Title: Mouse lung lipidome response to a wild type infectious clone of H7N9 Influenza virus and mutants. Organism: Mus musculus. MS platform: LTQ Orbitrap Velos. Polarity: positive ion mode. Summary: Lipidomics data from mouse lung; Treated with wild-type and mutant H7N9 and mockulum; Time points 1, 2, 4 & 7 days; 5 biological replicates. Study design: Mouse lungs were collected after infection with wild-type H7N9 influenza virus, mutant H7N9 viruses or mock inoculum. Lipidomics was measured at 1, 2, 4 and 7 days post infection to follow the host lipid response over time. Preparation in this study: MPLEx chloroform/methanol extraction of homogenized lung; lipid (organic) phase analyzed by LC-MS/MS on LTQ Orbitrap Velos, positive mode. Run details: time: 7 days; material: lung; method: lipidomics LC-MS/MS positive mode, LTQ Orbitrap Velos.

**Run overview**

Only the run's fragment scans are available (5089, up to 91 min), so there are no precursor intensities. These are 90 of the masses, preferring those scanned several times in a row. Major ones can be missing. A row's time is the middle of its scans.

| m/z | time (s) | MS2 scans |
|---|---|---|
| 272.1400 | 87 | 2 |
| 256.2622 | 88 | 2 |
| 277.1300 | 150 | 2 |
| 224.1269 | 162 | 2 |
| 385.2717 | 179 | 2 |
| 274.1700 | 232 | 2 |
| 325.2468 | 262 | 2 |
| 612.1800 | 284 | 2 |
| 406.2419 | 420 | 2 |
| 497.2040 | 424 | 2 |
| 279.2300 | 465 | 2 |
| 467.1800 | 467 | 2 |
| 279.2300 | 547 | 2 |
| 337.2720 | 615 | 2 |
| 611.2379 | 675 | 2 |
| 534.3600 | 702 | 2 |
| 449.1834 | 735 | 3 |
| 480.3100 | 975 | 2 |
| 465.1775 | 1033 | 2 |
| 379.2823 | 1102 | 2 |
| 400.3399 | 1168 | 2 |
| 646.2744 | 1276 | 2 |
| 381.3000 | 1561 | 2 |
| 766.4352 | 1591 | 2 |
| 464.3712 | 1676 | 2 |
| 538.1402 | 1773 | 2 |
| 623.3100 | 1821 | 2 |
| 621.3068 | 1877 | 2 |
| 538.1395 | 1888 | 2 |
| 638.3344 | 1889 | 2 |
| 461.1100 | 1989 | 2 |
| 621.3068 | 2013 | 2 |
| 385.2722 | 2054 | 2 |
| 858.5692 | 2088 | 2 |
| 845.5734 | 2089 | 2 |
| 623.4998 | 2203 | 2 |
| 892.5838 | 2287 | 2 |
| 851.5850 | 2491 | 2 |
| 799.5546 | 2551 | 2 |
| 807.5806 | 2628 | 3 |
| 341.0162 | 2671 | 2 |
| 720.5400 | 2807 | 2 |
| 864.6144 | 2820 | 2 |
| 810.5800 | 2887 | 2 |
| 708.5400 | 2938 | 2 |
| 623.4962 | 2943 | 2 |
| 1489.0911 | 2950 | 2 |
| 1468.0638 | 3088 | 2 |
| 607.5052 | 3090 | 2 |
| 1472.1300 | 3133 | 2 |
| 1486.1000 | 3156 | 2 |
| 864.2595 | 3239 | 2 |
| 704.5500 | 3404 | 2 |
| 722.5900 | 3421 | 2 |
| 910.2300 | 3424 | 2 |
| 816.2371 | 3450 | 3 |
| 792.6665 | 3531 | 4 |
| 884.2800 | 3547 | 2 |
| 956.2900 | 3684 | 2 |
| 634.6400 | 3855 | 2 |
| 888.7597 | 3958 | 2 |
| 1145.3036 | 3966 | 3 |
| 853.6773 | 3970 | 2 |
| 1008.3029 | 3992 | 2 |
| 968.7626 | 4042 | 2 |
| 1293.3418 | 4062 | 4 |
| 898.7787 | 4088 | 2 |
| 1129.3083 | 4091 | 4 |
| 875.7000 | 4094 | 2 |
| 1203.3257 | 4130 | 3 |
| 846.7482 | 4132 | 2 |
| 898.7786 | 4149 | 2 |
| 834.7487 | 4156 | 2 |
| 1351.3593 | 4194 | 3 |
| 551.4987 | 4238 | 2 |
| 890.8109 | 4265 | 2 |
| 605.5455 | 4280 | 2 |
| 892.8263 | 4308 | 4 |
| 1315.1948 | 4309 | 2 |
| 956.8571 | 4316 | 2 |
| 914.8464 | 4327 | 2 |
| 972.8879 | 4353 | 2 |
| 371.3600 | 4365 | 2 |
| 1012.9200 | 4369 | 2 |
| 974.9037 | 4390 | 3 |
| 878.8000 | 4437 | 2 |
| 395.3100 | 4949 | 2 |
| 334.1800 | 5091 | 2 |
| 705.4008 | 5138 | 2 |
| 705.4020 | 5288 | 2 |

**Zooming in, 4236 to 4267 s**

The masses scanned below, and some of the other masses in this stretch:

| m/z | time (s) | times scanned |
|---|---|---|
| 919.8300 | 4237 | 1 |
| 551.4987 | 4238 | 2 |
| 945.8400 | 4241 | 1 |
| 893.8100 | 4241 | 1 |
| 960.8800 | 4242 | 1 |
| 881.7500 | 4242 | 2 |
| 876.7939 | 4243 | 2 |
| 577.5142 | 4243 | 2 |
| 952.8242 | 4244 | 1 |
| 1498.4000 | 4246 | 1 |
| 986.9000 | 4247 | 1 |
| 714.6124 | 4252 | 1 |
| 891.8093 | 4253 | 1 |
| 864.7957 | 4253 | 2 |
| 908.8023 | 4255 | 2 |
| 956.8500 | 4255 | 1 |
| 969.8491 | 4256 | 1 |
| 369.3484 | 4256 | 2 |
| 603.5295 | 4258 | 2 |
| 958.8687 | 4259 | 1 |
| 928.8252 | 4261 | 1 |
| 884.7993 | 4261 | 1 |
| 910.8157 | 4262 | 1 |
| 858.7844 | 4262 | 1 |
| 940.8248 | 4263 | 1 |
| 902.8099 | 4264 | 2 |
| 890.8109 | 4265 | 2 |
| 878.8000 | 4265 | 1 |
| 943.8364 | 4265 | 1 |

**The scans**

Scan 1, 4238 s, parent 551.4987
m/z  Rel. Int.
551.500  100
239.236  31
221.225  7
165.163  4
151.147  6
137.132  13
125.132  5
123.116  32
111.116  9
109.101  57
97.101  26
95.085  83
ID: Ion formula C35H67O4+; adduct and structure open. Class: Glycerolipids.
Assigned peaks: 95.085: C7H11+; 97.101: C7H13+; 109.101: C8H13+; 111.116: C8H15+; 123.116: C9H15+; 125.132: C9H17+; 137.132: C10H17+; 151.147: C11H19+; 165.163: C12H21+; 221.225: C16H29+; 239.236: C16H31O+; 551.500: C35H67O4+ (precursor)

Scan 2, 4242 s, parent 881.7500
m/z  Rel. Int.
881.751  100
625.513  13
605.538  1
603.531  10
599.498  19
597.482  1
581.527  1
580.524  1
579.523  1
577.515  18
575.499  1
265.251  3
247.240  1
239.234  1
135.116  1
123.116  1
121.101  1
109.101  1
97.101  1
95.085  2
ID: Likely formula C55H102O6 ([M+Na]+, ion C55H102NaO6+). Class: Glycerolipids.
Assigned peaks: 95.085: C7H11+; 97.101: C7H13+; 109.101: C8H13+; 121.101: C9H13+; 123.116: C9H15+; 135.116: C10H15+; 265.251: C18H33O+; 581.527: C40H69O2+; 597.482: C37H66NaO4+; 625.513: C39H70NaO4+; 881.751: C55H102NaO6+ (precursor)

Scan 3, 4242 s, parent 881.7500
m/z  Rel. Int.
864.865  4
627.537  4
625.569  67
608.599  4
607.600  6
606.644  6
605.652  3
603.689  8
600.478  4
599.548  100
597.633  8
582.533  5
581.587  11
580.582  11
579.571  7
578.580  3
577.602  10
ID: Ion formula C55H102NaO6+; adduct and structure open. A better scan would help confirm this.

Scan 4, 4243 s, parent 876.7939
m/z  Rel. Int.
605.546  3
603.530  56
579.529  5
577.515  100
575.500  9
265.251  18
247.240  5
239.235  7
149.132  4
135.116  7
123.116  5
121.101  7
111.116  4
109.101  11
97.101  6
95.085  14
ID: Level 3: TG 52:2 | C55H102O6 | [M+NH4]+.
Assigned peaks: 95.085: C7H11+; 97.101: C7H13+; 109.101: C8H13+; 111.116: C8H15+; 121.101: C9H13+; 123.116: C9H15+; 135.116: C10H15+; 239.235: C16H31O+; 247.240: C18H31+; 265.251: C18H33O+; 575.500: C37H67O4+; 577.515: C37H69O4+; 603.530: C39H71O4+

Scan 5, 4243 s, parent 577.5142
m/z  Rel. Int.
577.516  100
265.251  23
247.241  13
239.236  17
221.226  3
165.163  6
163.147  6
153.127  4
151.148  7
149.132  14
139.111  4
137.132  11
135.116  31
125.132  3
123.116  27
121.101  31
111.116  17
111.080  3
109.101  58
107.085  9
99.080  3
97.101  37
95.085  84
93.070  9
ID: Ion formula C37H69O4+; adduct and structure open.
Assigned peaks: 93.070: C7H9+; 95.085: C7H11+; 97.101: C7H13+; 107.085: C8H11+; 109.101: C8H13+; 111.116: C8H15+; 121.101: C9H13+; 123.116: C9H15+; 135.116: C10H15+; 137.132: C10H17+; 139.111: C9H15O+; 149.132: C11H17+; 151.148: C11H19+; 153.127: C10H17O+; 163.147: C12H19+; 165.163: C12H21+; 239.236: C16H31O+; 247.241: C18H31+; 265.251: C18H33O+; 577.516: C37H69O4+ (precursor)

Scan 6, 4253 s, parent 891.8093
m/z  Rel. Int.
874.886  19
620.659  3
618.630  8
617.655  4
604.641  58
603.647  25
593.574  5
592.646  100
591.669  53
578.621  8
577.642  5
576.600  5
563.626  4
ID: Best ion formula, uncertain: C56H108NO6+. The selected precursor is its M+1 isotope peak.

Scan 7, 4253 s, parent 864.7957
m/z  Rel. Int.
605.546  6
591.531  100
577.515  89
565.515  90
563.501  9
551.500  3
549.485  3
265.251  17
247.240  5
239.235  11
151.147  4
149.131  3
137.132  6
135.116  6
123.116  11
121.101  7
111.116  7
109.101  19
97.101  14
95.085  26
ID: [M+NH4]+ of TG 51:1, C54H102O6 (rule-based lipid annotation). Only the total of carbons and double bonds is known.
Assigned peaks: 95.085: C7H11+; 97.101: C7H13+; 109.101: C8H13+; 111.116: C8H15+; 121.101: C9H13+; 123.116: C9H15+; 135.116: C10H15+; 137.132: C10H17+; 151.147: C11H19+; 239.235: C16H31O+; 247.240: C18H31+; 265.251: C18H33O+; 563.501: C36H67O4+; 565.515: C36H69O4+; 577.515: C37H69O4+; 591.531: C38H71O4+; 605.546: C39H73O4+

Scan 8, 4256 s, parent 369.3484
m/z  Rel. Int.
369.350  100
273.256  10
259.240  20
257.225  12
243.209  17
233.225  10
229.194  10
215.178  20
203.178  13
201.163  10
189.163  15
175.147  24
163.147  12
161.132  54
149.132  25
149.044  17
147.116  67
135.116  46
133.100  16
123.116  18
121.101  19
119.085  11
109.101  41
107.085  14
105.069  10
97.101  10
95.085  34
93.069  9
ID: Ion formula C27H45+; adduct and structure open. Class: Steroids and steroid derivatives.
Assigned peaks: 93.069: C7H9+; 95.085: C7H11+; 97.101: C7H13+; 105.069: C8H9+; 107.085: C8H11+; 109.101: C8H13+; 119.085: C9H11+; 121.101: C9H13+; 123.116: C9H15+; 133.100: C10H13+; 135.116: C10H15+; 147.116: C11H15+; 149.132: C11H17+; 161.132: C12H17+; 163.147: C12H19+; 175.147: C13H19+; 189.163: C14H21+; 201.163: C15H21+; 203.178: C15H23+; 215.178: C16H23+; 229.194: C17H25+; 233.225: C17H29+; 243.209: C18H27+; 257.225: C19H29+; 259.240: C19H31+; 273.256: C20H33+; 369.350: C27H45+ (precursor)

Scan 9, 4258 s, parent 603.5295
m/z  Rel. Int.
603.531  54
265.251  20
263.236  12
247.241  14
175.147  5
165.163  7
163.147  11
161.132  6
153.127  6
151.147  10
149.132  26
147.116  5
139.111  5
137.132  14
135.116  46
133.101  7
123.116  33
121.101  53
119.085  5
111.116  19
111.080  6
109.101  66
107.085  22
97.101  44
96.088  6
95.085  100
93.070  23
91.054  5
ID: Ion formula C39H71O4+; adduct and structure open. Class: Glycerolipids.
Assigned peaks: 91.054: C7H7+; 93.070: C7H9+; 95.085: C7H11+; 97.101: C7H13+; 107.085: C8H11+; 109.101: C8H13+; 111.080: C7H11O+; 111.116: C8H15+; 119.085: C9H11+; 121.101: C9H13+; 123.116: C9H15+; 133.101: C10H13+; 135.116: C10H15+; 137.132: C10H17+; 139.111: C9H15O+; 147.116: C11H15+; 149.132: C11H17+; 151.147: C11H19+; 153.127: C10H17O+; 161.132: C12H17+; 163.147: C12H19+; 165.163: C12H21+; 175.147: C13H19+; 247.241: C18H31+; 263.236: C18H31O+; 265.251: C18H33O+; 603.531: C39H71O4+ (precursor)

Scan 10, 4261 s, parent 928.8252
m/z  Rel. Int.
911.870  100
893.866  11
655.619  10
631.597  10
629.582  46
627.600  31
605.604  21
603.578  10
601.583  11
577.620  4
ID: Best ion formula, uncertain: C59H110NO6+.

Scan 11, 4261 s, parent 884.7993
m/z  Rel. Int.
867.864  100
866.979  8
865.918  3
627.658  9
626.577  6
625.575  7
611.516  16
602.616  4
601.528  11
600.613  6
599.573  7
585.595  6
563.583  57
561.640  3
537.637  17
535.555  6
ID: Best ion formula, uncertain: C57H106NO5+. A better scan would help confirm this.

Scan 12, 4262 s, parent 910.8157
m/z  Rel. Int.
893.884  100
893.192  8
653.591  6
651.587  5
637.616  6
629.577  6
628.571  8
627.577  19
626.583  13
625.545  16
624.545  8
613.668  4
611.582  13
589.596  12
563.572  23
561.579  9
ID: Best ion formula, uncertain: C59H108NO5+. This ion alone may not settle the call.

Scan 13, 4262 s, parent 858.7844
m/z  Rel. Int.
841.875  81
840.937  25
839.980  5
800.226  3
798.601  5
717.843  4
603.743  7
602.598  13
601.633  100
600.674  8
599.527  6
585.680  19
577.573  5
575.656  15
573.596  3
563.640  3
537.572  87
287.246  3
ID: Best ion formula, uncertain: C55H104NO5+. A better scan would help confirm this.

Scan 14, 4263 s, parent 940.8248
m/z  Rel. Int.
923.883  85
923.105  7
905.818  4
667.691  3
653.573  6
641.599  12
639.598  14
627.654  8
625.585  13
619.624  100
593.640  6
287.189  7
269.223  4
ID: Best ion formula, uncertain: C60H110NO6+.

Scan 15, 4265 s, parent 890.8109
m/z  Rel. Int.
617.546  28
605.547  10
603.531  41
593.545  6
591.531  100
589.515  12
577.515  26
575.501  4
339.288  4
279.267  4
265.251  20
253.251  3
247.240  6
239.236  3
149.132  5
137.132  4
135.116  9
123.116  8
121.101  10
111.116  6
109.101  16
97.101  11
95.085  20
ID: [M+NH4]+ of TG 53:2, C56H104O6 (rule-based lipid annotation). Sum composition; the individual chains are not resolved.
Assigned peaks: 95.085: C7H11+; 97.101: C7H13+; 109.101: C8H13+; 111.116: C8H15+; 121.101: C9H13+; 123.116: C9H15+; 135.116: C10H15+; 149.132: C11H17+; 247.240: C18H31+; 265.251: C18H33O+; 577.515: C37H69O4+; 589.515: C38H69O4+; 591.531: C38H71O4+; 593.545: C38H73O4+; 603.531: C39H71O4+; 605.547: C39H73O4+; 617.546: C40H73O4+

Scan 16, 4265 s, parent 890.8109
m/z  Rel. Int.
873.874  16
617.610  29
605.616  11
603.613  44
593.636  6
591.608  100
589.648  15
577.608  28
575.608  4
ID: Best ion formula, uncertain: C56H108NO6+.
Assigned peaks: 575.608: C40H79O+; 591.608: C40H79O2+

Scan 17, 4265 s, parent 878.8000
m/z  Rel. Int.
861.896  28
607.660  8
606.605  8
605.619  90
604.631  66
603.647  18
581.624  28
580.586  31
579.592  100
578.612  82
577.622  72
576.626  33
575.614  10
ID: Best ion formula, uncertain: C55H106NO6+. The selected precursor is its M+2 isotope peak.

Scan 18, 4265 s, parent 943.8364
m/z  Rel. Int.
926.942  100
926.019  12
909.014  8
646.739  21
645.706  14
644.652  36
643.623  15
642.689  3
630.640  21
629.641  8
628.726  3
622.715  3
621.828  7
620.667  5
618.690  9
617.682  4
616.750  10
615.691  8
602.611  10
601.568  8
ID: Best ion formula, uncertain: C59H111N2O6+. This ion alone may not settle the call.

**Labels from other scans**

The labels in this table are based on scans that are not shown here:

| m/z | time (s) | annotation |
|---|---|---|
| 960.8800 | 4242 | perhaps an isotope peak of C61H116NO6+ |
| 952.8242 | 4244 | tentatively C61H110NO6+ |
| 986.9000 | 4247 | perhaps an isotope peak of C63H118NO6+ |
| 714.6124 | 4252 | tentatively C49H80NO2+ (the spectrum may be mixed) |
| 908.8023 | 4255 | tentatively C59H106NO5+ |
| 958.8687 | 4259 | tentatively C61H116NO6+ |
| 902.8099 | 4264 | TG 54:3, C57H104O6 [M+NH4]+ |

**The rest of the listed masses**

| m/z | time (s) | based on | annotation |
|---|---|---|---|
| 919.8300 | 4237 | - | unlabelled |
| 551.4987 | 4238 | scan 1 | C35H67O4+ |
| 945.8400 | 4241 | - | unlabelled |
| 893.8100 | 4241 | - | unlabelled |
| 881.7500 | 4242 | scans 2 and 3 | probably C55H102O6 [M+Na]+ |
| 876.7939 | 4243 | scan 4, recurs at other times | TG 52:2, C55H102O6 [M+NH4]+ (perhaps background, or a peak's tail) |
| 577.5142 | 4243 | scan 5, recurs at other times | C37H69O4+ (perhaps background, or a peak's tail) |
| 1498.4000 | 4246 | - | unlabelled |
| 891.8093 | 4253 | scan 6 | perhaps an isotope peak of C56H108NO6+ |
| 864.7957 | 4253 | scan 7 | TG 51:1, C54H102O6 [M+NH4]+ |
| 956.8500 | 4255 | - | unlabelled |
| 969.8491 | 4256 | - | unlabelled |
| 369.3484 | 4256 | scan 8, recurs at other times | C27H45+ (perhaps background, or a peak's tail) |
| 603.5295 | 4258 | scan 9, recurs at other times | C39H71O4+ (perhaps background, or a peak's tail) |
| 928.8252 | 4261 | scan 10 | tentatively C59H110NO6+ |
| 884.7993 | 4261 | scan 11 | tentatively C57H106NO5+ |
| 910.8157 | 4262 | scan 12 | tentatively C59H108NO5+ |
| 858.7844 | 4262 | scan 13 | tentatively C55H104NO5+ |
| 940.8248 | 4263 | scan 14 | tentatively C60H110NO6+ |
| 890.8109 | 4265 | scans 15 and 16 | TG 53:2, C56H104O6 [M+NH4]+ |
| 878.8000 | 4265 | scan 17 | perhaps an isotope peak of C55H106NO6+ |
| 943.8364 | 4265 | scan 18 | tentatively C59H111N2O6+ |